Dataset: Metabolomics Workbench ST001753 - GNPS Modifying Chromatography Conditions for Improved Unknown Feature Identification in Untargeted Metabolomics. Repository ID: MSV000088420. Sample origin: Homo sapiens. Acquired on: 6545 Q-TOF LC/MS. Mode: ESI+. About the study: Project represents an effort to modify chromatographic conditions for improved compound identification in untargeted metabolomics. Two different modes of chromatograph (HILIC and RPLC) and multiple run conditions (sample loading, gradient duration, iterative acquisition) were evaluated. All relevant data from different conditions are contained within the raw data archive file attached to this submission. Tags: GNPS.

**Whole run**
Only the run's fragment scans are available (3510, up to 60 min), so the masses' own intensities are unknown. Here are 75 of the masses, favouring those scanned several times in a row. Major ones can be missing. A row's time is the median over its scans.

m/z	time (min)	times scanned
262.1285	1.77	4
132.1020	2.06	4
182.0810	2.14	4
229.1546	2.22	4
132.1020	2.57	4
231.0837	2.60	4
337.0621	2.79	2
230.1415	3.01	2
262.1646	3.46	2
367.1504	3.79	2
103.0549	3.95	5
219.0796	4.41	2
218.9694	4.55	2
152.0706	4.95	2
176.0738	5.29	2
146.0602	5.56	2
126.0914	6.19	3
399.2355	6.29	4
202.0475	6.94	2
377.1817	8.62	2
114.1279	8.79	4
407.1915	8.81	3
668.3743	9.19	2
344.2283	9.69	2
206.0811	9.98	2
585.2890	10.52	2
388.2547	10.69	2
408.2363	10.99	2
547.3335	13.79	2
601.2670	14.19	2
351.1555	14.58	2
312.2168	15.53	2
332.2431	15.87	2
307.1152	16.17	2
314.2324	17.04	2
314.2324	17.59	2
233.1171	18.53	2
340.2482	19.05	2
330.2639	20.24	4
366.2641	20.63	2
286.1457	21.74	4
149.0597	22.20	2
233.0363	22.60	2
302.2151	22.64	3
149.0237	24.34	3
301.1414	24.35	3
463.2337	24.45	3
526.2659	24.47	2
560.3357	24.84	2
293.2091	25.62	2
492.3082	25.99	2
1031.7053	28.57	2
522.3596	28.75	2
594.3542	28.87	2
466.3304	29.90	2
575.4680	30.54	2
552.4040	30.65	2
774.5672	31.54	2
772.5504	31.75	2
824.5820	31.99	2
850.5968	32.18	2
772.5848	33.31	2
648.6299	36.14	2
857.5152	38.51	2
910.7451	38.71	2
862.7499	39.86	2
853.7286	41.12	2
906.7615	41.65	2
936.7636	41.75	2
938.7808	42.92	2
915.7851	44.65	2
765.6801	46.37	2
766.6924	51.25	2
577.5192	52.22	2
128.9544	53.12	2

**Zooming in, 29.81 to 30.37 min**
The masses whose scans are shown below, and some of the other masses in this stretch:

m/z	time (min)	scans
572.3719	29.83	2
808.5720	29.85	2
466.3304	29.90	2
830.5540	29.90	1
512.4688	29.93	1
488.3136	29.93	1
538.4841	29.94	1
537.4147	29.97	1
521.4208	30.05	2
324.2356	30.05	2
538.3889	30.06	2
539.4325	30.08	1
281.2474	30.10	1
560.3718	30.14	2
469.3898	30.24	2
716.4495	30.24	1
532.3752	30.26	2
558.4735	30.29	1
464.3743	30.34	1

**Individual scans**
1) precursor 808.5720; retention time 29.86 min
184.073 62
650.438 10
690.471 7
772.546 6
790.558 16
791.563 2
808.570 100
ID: C42H83NO11P+; most likely C42H82NO11P as [M+H]+. No structure assigned.
Peak formulas, by exact mass: 184.073 C5H15NO4P+ | 650.438 C33H65NO9P+ | 690.471 C36H69NO9P+ | 772.546 C42H79NO9P+ (2 H2O lost) | 790.558 C42H81NO10P+ (H2O lost) | 808.570 C42H83NO11P+ (precursor)
Possible structures for C42H82NO11P [M+H]+ (probability): 0.44 CCCCCCCCCCCCCCCC(=O)OCC(COP(=O)([O-])OCC[N+](C)(C)C)OC(=O)CCCCCCCC1OOC(CCCCCCCC)O1 | 0.56 not listed

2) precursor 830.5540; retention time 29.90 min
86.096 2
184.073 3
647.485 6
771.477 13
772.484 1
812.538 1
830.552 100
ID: Comes out with scan 1, and the two masses fit one molecule, C42H82NO11P, as [M+H]+ there and [M+Na]+ here. So this ion is probably C42H82NNaO11P+.
Peak formulas, by exact mass: 86.096 C5H12N+ | 771.477 C39H73NaO11P+ (C3H9N lost) | 812.538 C42H80NNaO10P+ (H2O lost) | 830.552 C42H82NNaO11P+ (precursor)

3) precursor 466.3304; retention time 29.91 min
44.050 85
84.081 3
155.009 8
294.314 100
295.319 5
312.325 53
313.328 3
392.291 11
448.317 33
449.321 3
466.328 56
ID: Likely the lipid LPE O-18:1 (C23H48NO6P, [M+H]+).
Peak formulas, by exact mass: 44.050 C2H6N+ | 155.009 C3H8O5P+ | 294.314 C20H40N+ | 312.325 C20H42NO+ | 392.291 C20H43NO4P+ (C3H6O2 lost) | 448.317 C23H47NO5P+ (H2O lost) | 466.328 C23H49NO6P+ (precursor)

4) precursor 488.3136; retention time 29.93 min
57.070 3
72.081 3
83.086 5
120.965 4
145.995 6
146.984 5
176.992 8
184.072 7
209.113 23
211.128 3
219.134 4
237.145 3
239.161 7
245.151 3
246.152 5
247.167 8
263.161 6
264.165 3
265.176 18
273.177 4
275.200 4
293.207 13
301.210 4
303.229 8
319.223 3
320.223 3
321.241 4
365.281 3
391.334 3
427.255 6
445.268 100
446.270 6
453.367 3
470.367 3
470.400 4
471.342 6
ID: Elutes with scan 3, and together they fit one molecule, C23H48NO6P, as [M+H]+ there and [M+Na]+ here. The ion is then C23H48NNaO6P+.
Peak formulas, by exact mass: 83.086 C6H11+ | 146.984 C4H4O4P+ | 176.992 C3H7NaO5P+ | 239.161 C12H24NaO3+ | 265.176 C14H26NaO3+ | 293.207 C16H30NaO3+ | 427.255 C21H41NaO5P+ (C2H7NO lost) | 445.268 C21H43NaO6P+ (C2H5N lost)

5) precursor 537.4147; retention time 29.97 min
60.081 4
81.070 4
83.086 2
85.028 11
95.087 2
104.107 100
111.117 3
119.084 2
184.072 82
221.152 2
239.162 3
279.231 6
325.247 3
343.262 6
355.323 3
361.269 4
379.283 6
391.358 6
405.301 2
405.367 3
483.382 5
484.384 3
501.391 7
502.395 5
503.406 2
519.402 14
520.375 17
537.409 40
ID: Precursor loses H2O to 519.402. By mass alone: 104.107 C5H14NO+, 85.028 C4H5O2+. Possible markers: 104.107 (choline).

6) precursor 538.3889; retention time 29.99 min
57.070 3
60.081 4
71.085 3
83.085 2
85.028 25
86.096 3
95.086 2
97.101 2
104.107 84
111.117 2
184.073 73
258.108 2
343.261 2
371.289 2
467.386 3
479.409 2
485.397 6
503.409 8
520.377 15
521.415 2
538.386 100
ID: Lipid: LPC 19:0 (C27H56NO7P, [M+H]+).
Peak formulas, by exact mass: 60.081 C3H10N+ | 85.028 C4H5O2+ | 104.107 C5H14NO+ | 184.073 C5H15NO4P+ | 520.377 C27H55NO6P+ (H2O lost) | 538.386 C27H57NO7P+ (precursor)

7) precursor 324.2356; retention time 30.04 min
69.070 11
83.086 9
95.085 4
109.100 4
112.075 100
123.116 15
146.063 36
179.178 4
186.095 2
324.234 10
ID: Best ion formula, uncertain: C19H34NOS+.
Peak formulas, by exact mass: 69.070 C5H9+ | 83.086 C6H11+ | 112.075 C6H10NO+ | 123.116 C9H15+ | 146.063 C6H12NOS+ | 324.234 C19H34NOS+ (precursor)

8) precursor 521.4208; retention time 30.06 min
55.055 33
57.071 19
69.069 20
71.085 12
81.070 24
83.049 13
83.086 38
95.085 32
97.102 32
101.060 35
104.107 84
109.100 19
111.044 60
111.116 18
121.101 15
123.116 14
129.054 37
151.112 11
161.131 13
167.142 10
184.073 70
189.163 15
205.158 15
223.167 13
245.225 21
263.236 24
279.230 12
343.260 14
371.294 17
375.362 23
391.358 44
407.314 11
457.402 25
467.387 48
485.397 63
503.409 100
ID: Precursor loses H2O to 503.409, 2 H2O to 485.397, 3 H2O to 467.387, CH2O2 + H2O to 457.402. By mass alone: 123.116 C9H15+, 121.101 C9H13+, 111.116 C8H15+, 109.100 C8H13+, 104.107 C5H14NO+, 101.060 C5H9O2+, 97.102 C7H13+, 95.085 C7H11+, 83.086 C6H11+, 81.070 C6H9+, 71.085 C5H11+, 69.069 C5H9+, 57.071 C4H9+, 55.055 C4H7+. Possible markers: 104.107 (choline).

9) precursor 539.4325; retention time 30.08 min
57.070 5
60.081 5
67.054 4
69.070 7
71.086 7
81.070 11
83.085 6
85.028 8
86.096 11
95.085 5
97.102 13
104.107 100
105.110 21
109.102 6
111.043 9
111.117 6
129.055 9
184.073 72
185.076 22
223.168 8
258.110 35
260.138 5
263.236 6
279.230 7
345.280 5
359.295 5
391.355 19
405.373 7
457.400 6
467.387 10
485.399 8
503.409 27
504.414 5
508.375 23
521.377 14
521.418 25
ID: Precursor loses 2 H2O to 503.409. By mass alone: 129.055 C6H9O3+, 111.117 C8H15+, 109.102 C8H13+, 104.107 C5H14NO+, 97.102 C7H13+, 95.085 C7H11+, 86.096 C5H12N+, 85.028 C4H5O2+, 83.085 C6H11+, 81.070 C6H9+, 71.086 C5H11+, 69.070 C5H9+. Possible markers: 104.107 (choline).

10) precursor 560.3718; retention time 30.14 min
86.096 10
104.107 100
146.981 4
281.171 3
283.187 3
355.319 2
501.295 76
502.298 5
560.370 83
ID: Comes out with scan 6, and the two masses fit one molecule, C27H56NO7P, as [M+H]+ there and [M+Na]+ here. That would make the ion C27H56NNaO7P+.
Peak formulas, by exact mass: 86.096 C5H12N+ | 104.107 C5H14NO+ | 501.295 C24H47NaO7P+ (C3H9N lost) | 560.370 C27H56NNaO7P+ (precursor)

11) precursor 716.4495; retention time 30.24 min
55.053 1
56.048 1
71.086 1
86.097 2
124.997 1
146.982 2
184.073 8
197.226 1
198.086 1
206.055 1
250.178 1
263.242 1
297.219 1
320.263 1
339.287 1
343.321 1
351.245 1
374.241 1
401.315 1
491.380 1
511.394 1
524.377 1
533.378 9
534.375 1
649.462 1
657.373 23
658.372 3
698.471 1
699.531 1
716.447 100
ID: Precursor loses C3H9N to 657.373. By mass alone: 86.097 C5H12N+. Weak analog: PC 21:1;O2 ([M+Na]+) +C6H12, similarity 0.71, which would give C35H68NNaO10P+.

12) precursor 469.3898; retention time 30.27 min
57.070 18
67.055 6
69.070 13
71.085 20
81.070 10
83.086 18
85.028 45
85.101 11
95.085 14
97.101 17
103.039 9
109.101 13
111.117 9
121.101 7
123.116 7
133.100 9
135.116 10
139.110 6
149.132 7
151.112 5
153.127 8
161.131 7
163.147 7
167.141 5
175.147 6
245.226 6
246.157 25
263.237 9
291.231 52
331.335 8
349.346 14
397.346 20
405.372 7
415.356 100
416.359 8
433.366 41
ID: Precursor loses 2 H2O to 433.366, 3 H2O to 415.356. Ranked ion formulas (unconfirmed): C28H53O5+ 0.62. The first would be C28H52O5 as [M+H]+. Under C28H53O5+: assigned ions: 433.366 C28H49O3+, 415.356 C28H47O2+, 405.372 C27H49O2+, 397.346 C28H45O+, 349.346 C24H45O+, 331.335 C24H43+, 263.237 C18H31O+, 245.226 C18H29+, 175.147 C13H19+, 163.147 C12H19+, 153.127 C10H17O+, 151.112 C10H15O+, 149.132 C11H17+, 135.116 C10H15+, 133.100 C10H13+, 123.116 C9H15+, 121.101 C9H13+, 111.117 C8H15+, 109.101 C8H13+, 103.039 C4H7O3+, 97.101 C7H13+, 95.085 C7H11+, 85.101 C6H13+, 85.028 C4H5O2+, 83.086 C6H11+, 81.070 C6H9+, 71.085 C5H11+, 69.070 C5H9+, 67.055 C5H7+, 57.070 C4H9+.

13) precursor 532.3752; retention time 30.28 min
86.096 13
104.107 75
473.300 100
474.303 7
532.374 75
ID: [M+Na]+ of LPC O-18:0, C26H56NO6P; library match, given at the level the spectrum supports.
Peak formulas, by exact mass: 86.096 C5H12N+ | 104.107 C5H14NO+ | 473.300 C23H47NaO6P+ (C3H9N lost) | 532.374 C26H56NNaO6P+ (precursor)

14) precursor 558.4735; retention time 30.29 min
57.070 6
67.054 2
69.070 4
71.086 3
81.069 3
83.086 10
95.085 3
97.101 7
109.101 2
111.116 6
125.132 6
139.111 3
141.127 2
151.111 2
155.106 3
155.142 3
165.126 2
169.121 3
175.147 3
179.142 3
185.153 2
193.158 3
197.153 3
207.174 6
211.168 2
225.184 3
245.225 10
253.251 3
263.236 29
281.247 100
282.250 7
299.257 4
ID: C32H64NO6+; most likely C32H60O6 as [M+NH4]+. No structure assigned.
Peak formulas, by exact mass: 57.070 C4H9+ | 83.086 C6H11+ | 97.101 C7H13+ | 111.116 C8H15+ | 125.132 C9H17+ | 207.174 C14H23O+ | 245.225 C18H29+ | 263.236 C18H31O+ | 281.247 C18H33O2+

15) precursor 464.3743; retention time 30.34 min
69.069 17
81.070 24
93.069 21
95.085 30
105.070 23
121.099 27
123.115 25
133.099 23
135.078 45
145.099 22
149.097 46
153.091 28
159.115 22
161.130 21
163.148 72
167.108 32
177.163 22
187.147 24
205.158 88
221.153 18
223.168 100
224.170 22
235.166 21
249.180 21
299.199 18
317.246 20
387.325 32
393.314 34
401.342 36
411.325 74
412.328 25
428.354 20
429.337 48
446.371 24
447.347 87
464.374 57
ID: C28H50NO4+; most likely C28H46O4 as [M+NH4]+. No structure assigned.
Peak formulas, by exact mass: 69.069 C5H9+ | 81.070 C6H9+ | 93.069 C7H9+ | 95.085 C7H11+ | 105.070 C8H9+ | 153.091 C9H13O2+ | 163.148 C12H19+ | 177.163 C13H21+ | 187.147 C14H19+ | 205.158 C14H21O+ | 221.153 C14H21O2+ | 223.168 C14H23O2+ | 317.246 C21H33O2+ | 387.325 C26H43O2+ (C2H7NO2 lost) | 393.314 C28H41O+ | 401.342 C27H45O2+ (CH5NO2 lost) | 411.325 C28H43O2+ (2 H2O + NH3 lost) | 429.337 C28H45O3+ (H2O + NH3 lost) | 447.347 C28H47O4+ (NH3 lost) | 464.374 C28H50NO4+ (precursor)

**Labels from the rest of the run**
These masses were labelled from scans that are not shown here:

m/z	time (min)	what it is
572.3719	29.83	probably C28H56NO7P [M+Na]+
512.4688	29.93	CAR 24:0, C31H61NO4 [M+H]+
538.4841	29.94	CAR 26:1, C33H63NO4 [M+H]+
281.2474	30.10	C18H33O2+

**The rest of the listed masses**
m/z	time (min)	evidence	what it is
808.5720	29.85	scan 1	probably C42H82NO11P [M+H]+
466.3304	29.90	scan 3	likely LPE O-18:1, C23H48NO6P [M+H]+
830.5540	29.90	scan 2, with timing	probably [M+Na]+ of the molecule that gives 808.5720 (C42H82NO11P)
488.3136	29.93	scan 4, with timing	probably [M+Na]+ of the molecule that gives 466.3304 (likely LPE O-18:1)
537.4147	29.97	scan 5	no label
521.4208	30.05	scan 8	no label
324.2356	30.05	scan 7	tentatively C19H34NOS+
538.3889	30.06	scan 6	LPC 19:0, C27H56NO7P [M+H]+
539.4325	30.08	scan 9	no label
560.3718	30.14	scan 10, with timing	probably [M+Na]+ of the molecule that gives 538.3889 (LPC 19:0)
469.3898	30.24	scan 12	no label
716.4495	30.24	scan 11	no label
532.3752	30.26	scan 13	putatively LPC O-18:0, C26H56NO6P [M+Na]+
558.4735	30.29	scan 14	probably C32H60O6 [M+NH4]+
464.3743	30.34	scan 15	probably C28H46O4 [M+NH4]+

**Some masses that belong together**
- At 29.85 min, 2 masses probably come from one molecule, C42H82NO11P: 808.5720 [M+H]+ and 830.5540 [M+Na]+.
- At 29.90 min, 2 masses probably come from one molecule, likely LPE O-18:1 (C23H48NO6P): 466.3304 [M+H]+ and 488.3136 [M+Na]+.
- At 30.06 min, 2 masses probably come from one molecule, LPC 19:0 (C27H56NO7P): 538.3889 [M+H]+ and 560.3718 [M+Na]+.